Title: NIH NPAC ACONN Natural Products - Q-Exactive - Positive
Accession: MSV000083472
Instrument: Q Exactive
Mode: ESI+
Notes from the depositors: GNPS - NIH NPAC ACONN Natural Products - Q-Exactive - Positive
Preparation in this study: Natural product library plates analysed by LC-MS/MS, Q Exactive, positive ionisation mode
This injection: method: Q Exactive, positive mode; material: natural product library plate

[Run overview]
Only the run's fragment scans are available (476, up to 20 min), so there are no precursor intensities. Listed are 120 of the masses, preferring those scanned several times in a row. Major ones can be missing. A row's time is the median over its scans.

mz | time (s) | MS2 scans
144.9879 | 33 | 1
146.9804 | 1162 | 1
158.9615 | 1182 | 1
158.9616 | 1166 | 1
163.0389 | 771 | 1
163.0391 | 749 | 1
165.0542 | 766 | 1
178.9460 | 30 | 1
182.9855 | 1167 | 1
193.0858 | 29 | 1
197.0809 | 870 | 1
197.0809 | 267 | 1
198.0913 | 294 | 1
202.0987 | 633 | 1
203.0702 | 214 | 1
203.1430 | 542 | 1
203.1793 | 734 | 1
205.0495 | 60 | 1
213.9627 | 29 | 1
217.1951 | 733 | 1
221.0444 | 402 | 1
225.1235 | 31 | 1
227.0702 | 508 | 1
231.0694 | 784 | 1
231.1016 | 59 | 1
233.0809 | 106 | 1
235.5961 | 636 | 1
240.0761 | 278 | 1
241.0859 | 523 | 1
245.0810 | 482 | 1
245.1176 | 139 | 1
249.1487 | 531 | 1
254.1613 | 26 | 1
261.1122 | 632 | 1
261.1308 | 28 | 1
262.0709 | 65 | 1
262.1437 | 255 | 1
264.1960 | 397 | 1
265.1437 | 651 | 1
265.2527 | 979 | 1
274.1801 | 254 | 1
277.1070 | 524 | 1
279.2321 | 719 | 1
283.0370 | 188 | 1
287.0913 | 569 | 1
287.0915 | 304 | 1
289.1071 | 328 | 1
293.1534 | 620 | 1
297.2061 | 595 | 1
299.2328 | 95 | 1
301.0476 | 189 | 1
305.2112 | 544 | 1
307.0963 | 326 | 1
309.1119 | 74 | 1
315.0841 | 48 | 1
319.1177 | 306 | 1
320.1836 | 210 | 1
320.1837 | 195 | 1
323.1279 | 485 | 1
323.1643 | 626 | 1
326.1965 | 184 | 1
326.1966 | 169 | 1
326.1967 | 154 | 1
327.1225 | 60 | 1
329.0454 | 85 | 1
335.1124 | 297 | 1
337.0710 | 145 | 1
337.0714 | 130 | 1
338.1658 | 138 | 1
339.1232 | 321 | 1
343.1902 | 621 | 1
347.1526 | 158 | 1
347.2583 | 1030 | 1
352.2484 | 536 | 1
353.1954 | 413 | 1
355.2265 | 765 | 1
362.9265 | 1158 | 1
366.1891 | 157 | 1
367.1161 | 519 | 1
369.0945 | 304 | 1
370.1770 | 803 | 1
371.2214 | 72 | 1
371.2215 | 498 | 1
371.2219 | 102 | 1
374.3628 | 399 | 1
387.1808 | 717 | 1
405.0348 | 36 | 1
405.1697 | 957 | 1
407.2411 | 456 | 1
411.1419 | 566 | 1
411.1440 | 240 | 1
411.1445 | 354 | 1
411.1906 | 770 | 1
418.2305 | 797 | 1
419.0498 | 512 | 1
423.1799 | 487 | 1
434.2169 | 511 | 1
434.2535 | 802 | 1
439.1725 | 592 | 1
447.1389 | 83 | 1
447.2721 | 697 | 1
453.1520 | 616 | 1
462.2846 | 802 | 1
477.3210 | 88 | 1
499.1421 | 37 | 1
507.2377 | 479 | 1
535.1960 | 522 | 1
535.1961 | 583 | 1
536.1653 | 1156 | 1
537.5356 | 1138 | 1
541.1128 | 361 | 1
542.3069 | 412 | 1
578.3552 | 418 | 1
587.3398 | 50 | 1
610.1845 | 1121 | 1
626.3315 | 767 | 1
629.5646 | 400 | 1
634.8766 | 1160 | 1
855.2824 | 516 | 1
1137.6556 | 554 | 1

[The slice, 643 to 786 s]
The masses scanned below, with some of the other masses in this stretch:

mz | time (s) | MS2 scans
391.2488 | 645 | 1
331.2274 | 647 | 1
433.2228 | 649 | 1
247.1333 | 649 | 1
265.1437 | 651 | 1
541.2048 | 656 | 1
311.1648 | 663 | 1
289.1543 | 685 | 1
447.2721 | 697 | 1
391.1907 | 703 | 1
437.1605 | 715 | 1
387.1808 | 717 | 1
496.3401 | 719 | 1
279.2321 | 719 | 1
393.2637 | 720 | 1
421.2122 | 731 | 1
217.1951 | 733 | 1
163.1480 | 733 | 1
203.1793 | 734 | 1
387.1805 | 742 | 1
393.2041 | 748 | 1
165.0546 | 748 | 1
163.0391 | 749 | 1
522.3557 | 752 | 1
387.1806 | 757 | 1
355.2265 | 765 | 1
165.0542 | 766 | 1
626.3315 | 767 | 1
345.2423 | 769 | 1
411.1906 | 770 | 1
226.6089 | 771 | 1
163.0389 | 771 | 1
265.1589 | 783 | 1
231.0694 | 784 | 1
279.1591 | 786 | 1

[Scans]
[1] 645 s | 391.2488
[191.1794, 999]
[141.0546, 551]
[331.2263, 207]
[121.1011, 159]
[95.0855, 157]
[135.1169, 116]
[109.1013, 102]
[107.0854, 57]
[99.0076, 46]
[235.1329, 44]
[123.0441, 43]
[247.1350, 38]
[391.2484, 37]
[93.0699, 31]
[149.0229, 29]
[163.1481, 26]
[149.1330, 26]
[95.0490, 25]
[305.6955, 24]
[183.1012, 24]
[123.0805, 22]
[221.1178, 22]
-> Likely formula C23H34O5 ([M+H]+, ion C23H35O5+). Confidence 0.97.
Possible structures for C23H34O5 [M+H]+ (probability): CC(=O)OC1CCC2(C)C3CC4=C(OC(C)CC4=O)OC3(C)CCC2C1(C)C (in silico), p=21% | none of these, p=79%
Fragment ions: m/z 95.0855 C7H11+ | m/z 99.0076 C4H3O3+ | m/z 107.0854 C8H11+ | m/z 109.1013 C8H13+ | m/z 121.1011 C9H13+ | m/z 123.0441 C7H7O2+ | m/z 135.1169 C10H15+ | m/z 141.0546 C7H9O3+ | m/z 191.1794 C14H23+ | m/z 235.1329 C14H19O3+ | m/z 331.2263 C21H31O3+ | m/z 391.2484 C23H35O5+ (precursor)

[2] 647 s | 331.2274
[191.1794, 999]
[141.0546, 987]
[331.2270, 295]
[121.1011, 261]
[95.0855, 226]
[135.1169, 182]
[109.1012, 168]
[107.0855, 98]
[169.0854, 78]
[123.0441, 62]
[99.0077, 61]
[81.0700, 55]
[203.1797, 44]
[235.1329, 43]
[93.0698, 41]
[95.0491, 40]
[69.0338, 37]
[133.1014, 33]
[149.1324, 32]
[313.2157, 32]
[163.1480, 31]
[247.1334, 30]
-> Ion formula C21H31O3+; adduct and structure open. Confidence 0.99.
Fragment ions: m/z 81.0700 C6H9+ | m/z 93.0698 C7H9+ | m/z 95.0491 C6H7O+ | m/z 95.0855 C7H11+ | m/z 99.0077 C4H3O3+ | m/z 107.0855 C8H11+ | m/z 109.1012 C8H13+ | m/z 121.1011 C9H13+ | m/z 123.0441 C7H7O2+ | m/z 135.1169 C10H15+ | m/z 141.0546 C7H9O3+ | m/z 169.0854 C9H13O3+ | m/z 191.1794 C14H23+ | m/z 203.1797 C15H23+ | m/z 235.1329 C14H19O3+ | m/z 331.2270 C21H31O3+ (precursor)

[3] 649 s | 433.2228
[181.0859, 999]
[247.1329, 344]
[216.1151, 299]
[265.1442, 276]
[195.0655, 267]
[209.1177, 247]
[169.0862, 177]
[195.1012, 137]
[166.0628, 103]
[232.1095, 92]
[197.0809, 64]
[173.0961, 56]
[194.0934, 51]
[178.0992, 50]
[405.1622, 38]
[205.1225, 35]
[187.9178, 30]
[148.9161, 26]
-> Putatively 3,4-dimethyl-2,5-bis(3,4,5-trimethoxyphenyl)oxolane (C24H32O7, [M+H]+): COc1cc(C2OC(c3cc(OC)c(OC)c(OC)c3)C(C)C2C)cc(OC)c1OC.
Fragment ions: m/z 166.0628 C9H10O3+• | m/z 169.0862 C9H13O3+ (piece *c1cc(OC)c(OC)c(OC)c1) | m/z 173.0961 C12H13O+ | m/z 181.0859 C10H13O3+ | m/z 195.0655 C10H11O4+ | m/z 195.1012 C11H15O3+ | m/z 197.0809 C10H13O4+ | m/z 205.1225 C13H17O2+ | m/z 209.1177 C12H17O3+ | m/z 216.1151 C14H16O2+• | m/z 247.1329 C15H19O3+ | m/z 265.1442 C15H21O4+ (piece *C1OC(c2cc(OC)c(OC)c(OC)c2)C(C)C1C)

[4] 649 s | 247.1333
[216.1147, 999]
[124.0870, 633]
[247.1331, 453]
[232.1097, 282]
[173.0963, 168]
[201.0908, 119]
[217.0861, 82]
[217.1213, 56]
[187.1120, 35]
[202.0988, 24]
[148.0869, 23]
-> Ion formula C15H19O3+; adduct and structure open. Confidence 1.00.
Fragment ions: m/z 173.0963 C12H13O+ | m/z 201.0908 C13H13O2+ | m/z 216.1147 C14H16O2+• | m/z 217.0861 C13H13O3+ | m/z 217.1213 C14H17O2+ | m/z 232.1097 C14H16O3+• | m/z 247.1331 C15H19O3+ (precursor)

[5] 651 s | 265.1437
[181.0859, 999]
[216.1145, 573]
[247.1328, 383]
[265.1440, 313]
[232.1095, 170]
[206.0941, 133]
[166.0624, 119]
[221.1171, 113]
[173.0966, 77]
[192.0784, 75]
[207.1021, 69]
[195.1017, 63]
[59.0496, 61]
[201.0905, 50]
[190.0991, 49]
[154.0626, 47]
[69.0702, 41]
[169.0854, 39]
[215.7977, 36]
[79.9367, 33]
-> Ion formula C15H21O4+; adduct and structure open. Confidence 0.99.
Fragment ions: m/z 59.0496 C3H7O+ | m/z 69.0702 C5H9+ | m/z 166.0624 C9H10O3+• | m/z 173.0966 C12H13O+ | m/z 181.0859 C10H13O3+ | m/z 195.1017 C11H15O3+ | m/z 201.0905 C13H13O2+ | m/z 206.0941 C12H14O3+• | m/z 207.1021 C12H15O3+ | m/z 216.1145 C14H16O2+• | m/z 221.1171 C13H17O3+ | m/z 232.1095 C14H16O3+• | m/z 247.1328 C15H19O3+ | m/z 265.1440 C15H21O4+ (precursor)

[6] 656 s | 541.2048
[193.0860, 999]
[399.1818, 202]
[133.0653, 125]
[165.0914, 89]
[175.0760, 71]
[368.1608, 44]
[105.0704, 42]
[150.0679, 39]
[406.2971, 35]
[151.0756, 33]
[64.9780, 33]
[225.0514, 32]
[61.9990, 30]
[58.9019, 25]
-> Tentative composition C27H34NaO10+. Confidence 0.76.
Possible structures for C27H34O10 [M+Na]+ (probability): C=CCc1cc(OC)c(OC(COC(C)=O)C(OC(C)=O)c2cc(OC)c(OC)c(OC)c2)c(OC)c1 (in silico), p=7% | CC=Cc1cc(OC)c(OC(COC(C)=O)C(OC(C)=O)c2cc(OC)c(OC)c(OC)c2)c(OC)c1 (in silico), p=4% | none of these, p=89%
Fragment ions: m/z 105.0704 C8H9+ | m/z 133.0653 C9H9O+ | m/z 165.0914 C10H13O2+ | m/z 175.0760 C11H11O2+ | m/z 193.0860 C11H13O3+

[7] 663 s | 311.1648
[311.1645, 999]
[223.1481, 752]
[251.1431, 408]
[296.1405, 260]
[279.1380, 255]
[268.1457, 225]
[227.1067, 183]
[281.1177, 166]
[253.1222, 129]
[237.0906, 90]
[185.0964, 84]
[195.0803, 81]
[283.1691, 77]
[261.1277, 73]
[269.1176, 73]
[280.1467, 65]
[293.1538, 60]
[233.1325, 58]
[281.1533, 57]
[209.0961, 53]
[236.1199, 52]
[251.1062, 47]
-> Ion formula C20H23O3+; adduct and structure open. Confidence 0.99.
Fragment ions: m/z 185.0964 C13H13O+ | m/z 195.0803 C14H11O+ | m/z 209.0961 C15H13O+ | m/z 223.1481 C17H19+ | m/z 227.1067 C15H15O2+ | m/z 233.1325 C18H17+ | m/z 237.0906 C16H13O2+ | m/z 251.1062 C17H15O2+ | m/z 251.1431 C18H19O+ | m/z 253.1222 C17H17O2+ | m/z 261.1277 C19H17O+ | m/z 268.1457 C18H20O2+• | m/z 269.1176 C17H17O3+ | m/z 279.1380 C19H19O2+ | m/z 281.1177 C18H17O3+ | m/z 281.1533 C19H21O2+ | m/z 283.1691 C19H23O2+ | m/z 293.1538 C20H21O2+ | m/z 296.1405 C19H20O3+• | m/z 311.1645 C20H23O3+ (precursor)

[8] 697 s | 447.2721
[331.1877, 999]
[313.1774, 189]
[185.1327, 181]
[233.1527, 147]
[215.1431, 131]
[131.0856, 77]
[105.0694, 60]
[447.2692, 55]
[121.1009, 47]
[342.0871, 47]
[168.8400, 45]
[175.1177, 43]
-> Tentative composition C24H40NaO6+. Confidence 0.72.
Fragment ions: m/z 105.0694 C8H9+ | m/z 121.1009 C9H13+ | m/z 131.0856 C10H11+ | m/z 185.1327 C14H17+ | m/z 215.1431 C15H19O+ | m/z 233.1527 C15H21O2+ | m/z 313.1774 C18H26NaO3+ | m/z 331.1877 C18H28NaO4+ | m/z 447.2692 C24H40NaO6+ (precursor)

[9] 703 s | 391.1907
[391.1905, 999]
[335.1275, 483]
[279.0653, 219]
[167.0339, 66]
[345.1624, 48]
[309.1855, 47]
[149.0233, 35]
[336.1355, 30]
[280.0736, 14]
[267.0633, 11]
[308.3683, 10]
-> Tentatively Erysubin F, CC(C)=CCc1cc(-c2coc3c(CC=C(C)C)c(O)ccc3c2=O)ccc1O or a related isomer (C25H26O4, [M+H]+). Confidence 0.69. Likely class: Isoflavonoids.
Fragment ions: m/z 149.0233 C8H5O3+ | m/z 167.0339 C8H7O4+ | m/z 279.0653 C17H11O4+ | m/z 309.1855 C21H25O2+ | m/z 335.1275 C21H19O4+ | m/z 391.1905 C25H27O4+ (precursor)

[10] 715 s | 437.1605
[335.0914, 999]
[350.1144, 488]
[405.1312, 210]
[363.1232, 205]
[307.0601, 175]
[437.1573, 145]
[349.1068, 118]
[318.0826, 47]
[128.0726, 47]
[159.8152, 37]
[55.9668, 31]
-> Ranked ion formulas (unconfirmed): C25H25O7+ 0.31. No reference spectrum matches.

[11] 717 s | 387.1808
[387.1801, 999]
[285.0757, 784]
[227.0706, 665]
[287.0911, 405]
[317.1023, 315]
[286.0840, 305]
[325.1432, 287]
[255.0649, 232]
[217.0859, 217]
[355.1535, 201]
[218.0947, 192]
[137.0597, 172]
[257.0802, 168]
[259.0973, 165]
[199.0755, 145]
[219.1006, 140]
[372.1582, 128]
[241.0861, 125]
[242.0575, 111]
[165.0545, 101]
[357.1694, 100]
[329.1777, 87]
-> Likely formula C22H26O6 ([M+H]+, ion C22H27O6+). Confidence 0.96.
Possible structures for C22H26O6 [M+H]+ (probability): Gomisin L2, COc1c(O)cc2c(c1OC)-c1c(cc3c(c1OC)OCO3)CC(C)C(C)C2, p=18% | (+)Gomisin-M2, COc1cc2c(c(OC)c1OC)-c1c(cc3c(c1O)OCO3)CC(C)C(C)C2, p=10% | Schisanhenol B, COc1cc2c(c(O)c1OC)-c1c(cc3c(c1OC)OCO3)CC(C)C(C)C2, p=8% | none of these, p=64%
Fragment ions: m/z 137.0597 C8H9O2+ | m/z 165.0545 C9H9O3+ | m/z 199.0755 C13H11O2+ | m/z 217.0859 C13H13O3+ | m/z 218.0947 C13H14O3+• | m/z 219.1006 C13H15O3+ | m/z 227.0706 C14H11O3+ | m/z 241.0861 C15H13O3+ | m/z 242.0575 C14H10O4+• | m/z 255.0649 C15H11O4+ | m/z 257.0802 C15H13O4+ | m/z 259.0973 C15H15O4+ | m/z 285.0757 C16H13O5+ | m/z 286.0840 C16H14O5+• | m/z 287.0911 C16H15O5+ | m/z 317.1023 C17H17O6+ | m/z 325.1432 C20H21O4+ | m/z 355.1535 C21H23O5+ | m/z 357.1694 C21H25O5+ | m/z 387.1801 C22H27O6+ (precursor)

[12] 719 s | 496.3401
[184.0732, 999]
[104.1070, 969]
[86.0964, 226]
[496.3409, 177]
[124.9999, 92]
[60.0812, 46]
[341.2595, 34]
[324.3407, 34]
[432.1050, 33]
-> Lipid: LPC 16:0 (C24H50NO7P, [M+H]+).
Fragment ions: m/z 60.0812 C3H10N+ | m/z 86.0964 C5H12N+ | m/z 104.1070 C5H14NO+ | m/z 124.9999 C2H6O4P+ | m/z 184.0732 C5H15NO4P+ | m/z 496.3409 C24H51NO7P+ (precursor)

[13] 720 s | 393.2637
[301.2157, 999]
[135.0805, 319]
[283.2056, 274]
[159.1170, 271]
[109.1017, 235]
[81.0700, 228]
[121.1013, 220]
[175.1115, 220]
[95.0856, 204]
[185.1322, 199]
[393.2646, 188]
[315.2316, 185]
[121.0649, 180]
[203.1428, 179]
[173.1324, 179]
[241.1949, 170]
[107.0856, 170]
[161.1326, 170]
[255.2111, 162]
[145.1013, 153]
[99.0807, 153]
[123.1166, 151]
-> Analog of 5-[5-(acetyloxymethyl)-1,2,4a-trimethyl-7-oxo-3,4,8,8a-tetrahydro-2H-naphthalen-1-yl]-3-methylpentanoic acid (CC(=O)OCC1=CC(=O)CC2C1(C)CCC(C)C2(C)CCC(C)CC(=O)O); mass difference +14.0157, +CH2. So [M+H]+ of C23H36O5. Most simply one more CH2 (methylated form or homolog), position undetermined. Treat the relationship as a lead only.
Fragment ions: m/z 81.0700 C6H9+ | m/z 95.0856 C7H11+ | m/z 99.0807 C6H11O+ | m/z 107.0856 C8H11+ | m/z 109.1017 C8H13+ | m/z 121.0649 C8H9O+ | m/z 121.1013 C9H13+ | m/z 123.1166 C9H15+ | m/z 135.0805 C9H11O+ | m/z 145.1013 C11H13+ | m/z 159.1170 C12H15+ | m/z 161.1326 C12H17+ | m/z 173.1324 C13H17+ | m/z 175.1115 C12H15O+ | m/z 185.1322 C14H17+ | m/z 203.1428 C14H19O+ | m/z 241.1949 C18H25+ | m/z 255.2111 C19H27+ | m/z 283.2056 C20H27O+ | m/z 301.2157 C20H29O2+ | m/z 315.2316 C21H31O2+ | m/z 393.2646 C23H37O5+ (precursor)

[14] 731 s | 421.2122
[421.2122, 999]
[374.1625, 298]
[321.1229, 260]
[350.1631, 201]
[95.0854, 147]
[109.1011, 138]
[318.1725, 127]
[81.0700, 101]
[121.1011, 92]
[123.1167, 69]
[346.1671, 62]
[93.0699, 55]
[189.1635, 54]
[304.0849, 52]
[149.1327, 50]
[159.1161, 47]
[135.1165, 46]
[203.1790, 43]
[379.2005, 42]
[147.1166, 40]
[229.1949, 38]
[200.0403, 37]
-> Tentative composition C25H29N2O4+. Confidence 0.52.
Fragment ions: m/z 81.0700 C6H9+ | m/z 93.0699 C7H9+ | m/z 95.0854 C7H11+ | m/z 109.1011 C8H13+ | m/z 121.1011 C9H13+ | m/z 123.1167 C9H15+ | m/z 135.1165 C10H15+ | m/z 147.1166 C11H15+ | m/z 149.1327 C11H17+ | m/z 159.1161 C12H15+ | m/z 189.1635 C14H21+ | m/z 203.1790 C15H23+ | m/z 229.1949 C17H25+ | m/z 304.0849 C18H12N2O3+• | m/z 318.1725 C21H22N2O+• | m/z 321.1229 C19H17N2O3+ | m/z 346.1671 C22H22N2O2+• | m/z 350.1631 C21H22N2O3+• | m/z 374.1625 C23H22N2O3+• | m/z 379.2005 C23H27N2O3+ | m/z 421.2122 C25H29N2O4+ (precursor)

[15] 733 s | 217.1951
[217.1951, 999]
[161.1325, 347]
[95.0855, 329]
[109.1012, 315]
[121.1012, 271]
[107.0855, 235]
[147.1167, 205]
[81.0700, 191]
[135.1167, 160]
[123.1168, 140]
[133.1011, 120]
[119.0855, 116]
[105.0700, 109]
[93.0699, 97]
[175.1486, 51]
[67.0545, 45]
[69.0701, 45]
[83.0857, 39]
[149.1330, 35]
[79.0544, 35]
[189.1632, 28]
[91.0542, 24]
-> Ion formula C16H25+; adduct and structure open. Confidence 1.00.
Fragment ions: m/z 67.0545 C5H7+ | m/z 69.0701 C5H9+ | m/z 79.0544 C6H7+ | m/z 81.0700 C6H9+ | m/z 83.0857 C6H11+ | m/z 91.0542 C7H7+ | m/z 93.0699 C7H9+ | m/z 95.0855 C7H11+ | m/z 105.0700 C8H9+ | m/z 107.0855 C8H11+ | m/z 109.1012 C8H13+ | m/z 119.0855 C9H11+ | m/z 121.1012 C9H13+ | m/z 123.1168 C9H15+ | m/z 133.1011 C10H13+ | m/z 135.1167 C10H15+ | m/z 147.1167 C11H15+ | m/z 149.1330 C11H17+ | m/z 161.1325 C12H17+ | m/z 175.1486 C13H19+ | m/z 189.1632 C14H21+ | m/z 217.1951 C16H25+ (precursor)

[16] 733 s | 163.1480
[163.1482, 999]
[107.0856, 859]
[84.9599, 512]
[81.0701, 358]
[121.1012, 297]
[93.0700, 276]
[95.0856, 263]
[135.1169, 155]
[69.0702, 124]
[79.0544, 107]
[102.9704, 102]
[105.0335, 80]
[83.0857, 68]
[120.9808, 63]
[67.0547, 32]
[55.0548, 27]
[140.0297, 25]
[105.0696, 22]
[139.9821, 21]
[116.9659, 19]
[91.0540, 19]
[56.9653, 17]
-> Ion formula C12H19+; adduct and structure open. Confidence 0.99.
Fragment ions: m/z 69.0702 C5H9+ | m/z 79.0544 C6H7+ | m/z 81.0701 C6H9+ | m/z 83.0857 C6H11+ | m/z 93.0700 C7H9+ | m/z 95.0856 C7H11+ | m/z 107.0856 C8H11+ | m/z 121.1012 C9H13+ | m/z 135.1169 C10H15+ | m/z 163.1482 C12H19+ (precursor)

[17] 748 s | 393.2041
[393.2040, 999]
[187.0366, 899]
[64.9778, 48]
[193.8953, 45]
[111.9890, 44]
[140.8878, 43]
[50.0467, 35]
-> Tentative composition C23H30NaO4+. Confidence 0.50.
Fragment ions: m/z 187.0366 C9H8NaO3+ | m/z 393.2040 C23H30NaO4+ (precursor)

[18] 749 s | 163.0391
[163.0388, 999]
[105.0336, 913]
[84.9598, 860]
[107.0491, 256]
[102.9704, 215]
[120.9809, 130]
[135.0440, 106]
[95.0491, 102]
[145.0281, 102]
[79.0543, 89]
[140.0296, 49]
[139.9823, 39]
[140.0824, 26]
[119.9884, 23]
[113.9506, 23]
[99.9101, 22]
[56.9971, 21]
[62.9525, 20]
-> Ion formula C9H7O3+; adduct and structure open. Confidence 1.00.
Fragment ions: m/z 79.0543 C6H7+ | m/z 105.0336 C7H5O+ | m/z 107.0491 C7H7O+ | m/z 135.0440 C8H7O2+ | m/z 145.0281 C9H5O2+ | m/z 163.0388 C9H7O3+ (precursor)

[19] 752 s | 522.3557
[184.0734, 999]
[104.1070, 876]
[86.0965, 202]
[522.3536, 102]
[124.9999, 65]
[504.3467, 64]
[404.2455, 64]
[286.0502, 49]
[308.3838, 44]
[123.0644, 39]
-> [M+H]+ of LPC 18:1, C26H52NO7P (rule-based lipid annotation). The chain is known only by its carbons and double bonds.
Fragment ions: m/z 86.0965 C5H12N+ | m/z 104.1070 C5H14NO+ | m/z 124.9999 C2H6O4P+ | m/z 184.0734 C5H15NO4P+ | m/z 522.3536 C26H53NO7P+ (precursor)

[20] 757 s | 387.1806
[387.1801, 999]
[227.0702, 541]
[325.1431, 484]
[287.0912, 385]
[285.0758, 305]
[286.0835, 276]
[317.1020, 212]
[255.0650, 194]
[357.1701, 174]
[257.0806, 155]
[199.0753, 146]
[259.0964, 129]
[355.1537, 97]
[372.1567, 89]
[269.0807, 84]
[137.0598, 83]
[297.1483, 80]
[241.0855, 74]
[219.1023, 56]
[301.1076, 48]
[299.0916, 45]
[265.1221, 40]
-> Likely formula C22H26O6 ([M+H]+, ion C22H27O6+). Confidence 0.98. Likely class: Tannins.
Possible structures for C22H26O6 [M+H]+ (probability): Gomisin L2, COc1c(O)cc2c(c1OC)-c1c(cc3c(c1OC)OCO3)CC(C)C(C)C2, p=18% | (+)Gomisin-M2, COc1cc2c(c(OC)c1OC)-c1c(cc3c(c1O)OCO3)CC(C)C(C)C2, p=10% | Schisanhenol B, COc1cc2c(c(O)c1OC)-c1c(cc3c(c1OC)OCO3)CC(C)C(C)C2, p=8% | none of these, p=64%
Fragment ions: m/z 137.0598 C8H9O2+ | m/z 199.0753 C13H11O2+ | m/z 219.1023 C13H15O3+ | m/z 227.0702 C14H11O3+ | m/z 241.0855 C15H13O3+ | m/z 255.0650 C15H11O4+ | m/z 257.0806 C15H13O4+ | m/z 259.0964 C15H15O4+ | m/z 265.1221 C18H17O2+ | m/z 269.0807 C16H13O4+ | m/z 285.0758 C16H13O5+ | m/z 286.0835 C16H14O5+• | m/z 287.0912 C16H15O5+ | m/z 297.1483 C19H21O3+ | m/z 299.0916 C17H15O5+ | m/z 301.1076 C17H17O5+ | m/z 317.1020 C17H17O6+ | m/z 325.1431 C20H21O4+ | m/z 355.1537 C21H23O5+ | m/z 357.1701 C21H25O5+ | m/z 372.1567 C21H24O6+• | m/z 387.1801 C22H27O6+ (precursor)

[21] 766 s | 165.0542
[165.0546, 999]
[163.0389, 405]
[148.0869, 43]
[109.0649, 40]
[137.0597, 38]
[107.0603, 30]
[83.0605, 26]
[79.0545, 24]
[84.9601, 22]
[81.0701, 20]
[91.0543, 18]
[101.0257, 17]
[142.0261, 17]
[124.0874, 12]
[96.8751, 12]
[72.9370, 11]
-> Ion formula C9H9O3+; adduct and structure open.

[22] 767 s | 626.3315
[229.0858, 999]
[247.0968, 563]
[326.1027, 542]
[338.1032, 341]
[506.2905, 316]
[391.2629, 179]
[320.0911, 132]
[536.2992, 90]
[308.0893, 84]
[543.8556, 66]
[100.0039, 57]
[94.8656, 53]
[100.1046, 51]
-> Ranked ion formulas (unconfirmed): C35H48NO9+ 0.35. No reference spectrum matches.

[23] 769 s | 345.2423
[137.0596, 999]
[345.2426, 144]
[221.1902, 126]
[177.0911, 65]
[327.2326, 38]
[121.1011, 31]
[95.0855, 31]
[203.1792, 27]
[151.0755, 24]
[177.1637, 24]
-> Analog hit: LL-Z1272.Episilon | CC(=CCc1c(O)cc(C)c(C=O)c1O)CCC1(C)C(C)CCC(=O)C1C | [M+H]+ | delta -27.9949 | -CO. Likely C22H32O3, observed as [M+H]+. The link is tentative.
Fragment ions: m/z 95.0855 C7H11+ | m/z 121.1011 C9H13+ | m/z 137.0596 C8H9O2+ | m/z 151.0755 C9H11O2+ | m/z 177.0911 C11H13O2+ | m/z 177.1637 C13H21+ | m/z 203.1792 C15H23+ | m/z 221.1902 C15H25O+ | m/z 327.2326 C22H31O2+ | m/z 345.2426 C22H33O3+ (precursor)

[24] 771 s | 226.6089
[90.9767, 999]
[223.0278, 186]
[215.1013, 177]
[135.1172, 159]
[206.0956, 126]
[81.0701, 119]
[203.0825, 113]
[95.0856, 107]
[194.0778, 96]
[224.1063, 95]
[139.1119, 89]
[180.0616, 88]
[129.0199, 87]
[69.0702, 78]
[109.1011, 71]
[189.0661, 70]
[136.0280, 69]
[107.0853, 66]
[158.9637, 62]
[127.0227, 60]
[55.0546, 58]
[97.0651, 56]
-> No formula scored well. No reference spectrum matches.

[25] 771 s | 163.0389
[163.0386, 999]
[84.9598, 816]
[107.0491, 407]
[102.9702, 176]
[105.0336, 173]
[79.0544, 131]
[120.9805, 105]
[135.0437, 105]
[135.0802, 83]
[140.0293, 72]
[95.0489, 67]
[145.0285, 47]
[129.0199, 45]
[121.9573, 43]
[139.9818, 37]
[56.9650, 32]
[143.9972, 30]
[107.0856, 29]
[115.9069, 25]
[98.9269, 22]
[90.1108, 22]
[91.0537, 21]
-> Ion formula C9H7O3+; adduct and structure open.

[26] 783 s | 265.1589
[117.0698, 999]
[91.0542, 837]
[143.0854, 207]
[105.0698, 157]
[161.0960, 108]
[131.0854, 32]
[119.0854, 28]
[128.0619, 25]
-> Ion formula C19H21O+; adduct and structure open. Confidence 1.00.
Possible structures (probability): DAH-3-Keto-4-en, O=C(C=CCCc1ccccc1)CCc1ccccc1 as [M+H]+, p=17% | 5-hydroxy-1,7-diphenylheptan-3-one, O=C(CCc1ccccc1)CC(O)CCc1ccccc1 as [M+H-H2O]+, p=3% | none of these, p=80%
Fragment ions: m/z 91.0542 C7H7+ | m/z 105.0698 C8H9+ | m/z 117.0698 C9H9+ | m/z 143.0854 C11H11+ | m/z 161.0960 C11H13O+

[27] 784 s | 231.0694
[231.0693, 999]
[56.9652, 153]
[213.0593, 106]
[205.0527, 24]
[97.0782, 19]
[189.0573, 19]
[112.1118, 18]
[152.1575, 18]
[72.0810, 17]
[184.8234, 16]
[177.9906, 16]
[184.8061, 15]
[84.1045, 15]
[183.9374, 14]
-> Neutral losses: H2O to 213.0593. No formula scored well. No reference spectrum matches.

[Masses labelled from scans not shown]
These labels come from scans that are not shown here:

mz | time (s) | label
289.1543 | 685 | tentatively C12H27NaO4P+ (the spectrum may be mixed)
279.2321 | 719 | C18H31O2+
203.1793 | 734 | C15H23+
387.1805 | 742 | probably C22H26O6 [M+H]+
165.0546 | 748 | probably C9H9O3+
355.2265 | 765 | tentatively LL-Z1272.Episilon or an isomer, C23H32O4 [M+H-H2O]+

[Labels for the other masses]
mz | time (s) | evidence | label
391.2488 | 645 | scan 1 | probably C23H34O5 [M+H]+
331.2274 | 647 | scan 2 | C21H31O3+
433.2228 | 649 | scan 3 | putatively 3,4-dimethyl-2,5-bis(3,4,5-trimethoxyphenyl)oxolane, C24H32O7 [M+H]+
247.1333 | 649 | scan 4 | C15H19O3+
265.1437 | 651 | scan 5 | C15H21O4+
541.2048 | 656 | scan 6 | tentatively C27H34NaO10+
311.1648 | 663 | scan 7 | C20H23O3+
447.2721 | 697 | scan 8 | tentatively C24H40NaO6+
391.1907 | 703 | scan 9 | tentatively Erysubin F or an isomer, C25H26O4 [M+H]+
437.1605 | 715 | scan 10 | no label
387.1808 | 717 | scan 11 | probably C22H26O6 [M+H]+
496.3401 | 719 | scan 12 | LPC 16:0, C24H50NO7P [M+H]+
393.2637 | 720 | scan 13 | probably C23H36O5 [M+H]+
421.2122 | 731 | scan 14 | tentatively C25H29N2O4+
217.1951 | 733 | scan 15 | C16H25+
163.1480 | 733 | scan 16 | C12H19+
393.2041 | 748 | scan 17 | tentatively C23H30NaO4+
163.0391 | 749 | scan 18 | C9H7O3+
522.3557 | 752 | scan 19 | LPC 18:1, C26H52NO7P [M+H]+
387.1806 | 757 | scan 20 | probably C22H26O6 [M+H]+
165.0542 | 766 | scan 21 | probably C9H9O3+
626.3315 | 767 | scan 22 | no label
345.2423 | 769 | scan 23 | probably C22H32O3 [M+H]+
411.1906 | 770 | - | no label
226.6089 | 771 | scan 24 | no label
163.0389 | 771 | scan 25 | probably C9H7O3+
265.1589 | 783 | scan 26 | C19H21O+
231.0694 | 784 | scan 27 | no label
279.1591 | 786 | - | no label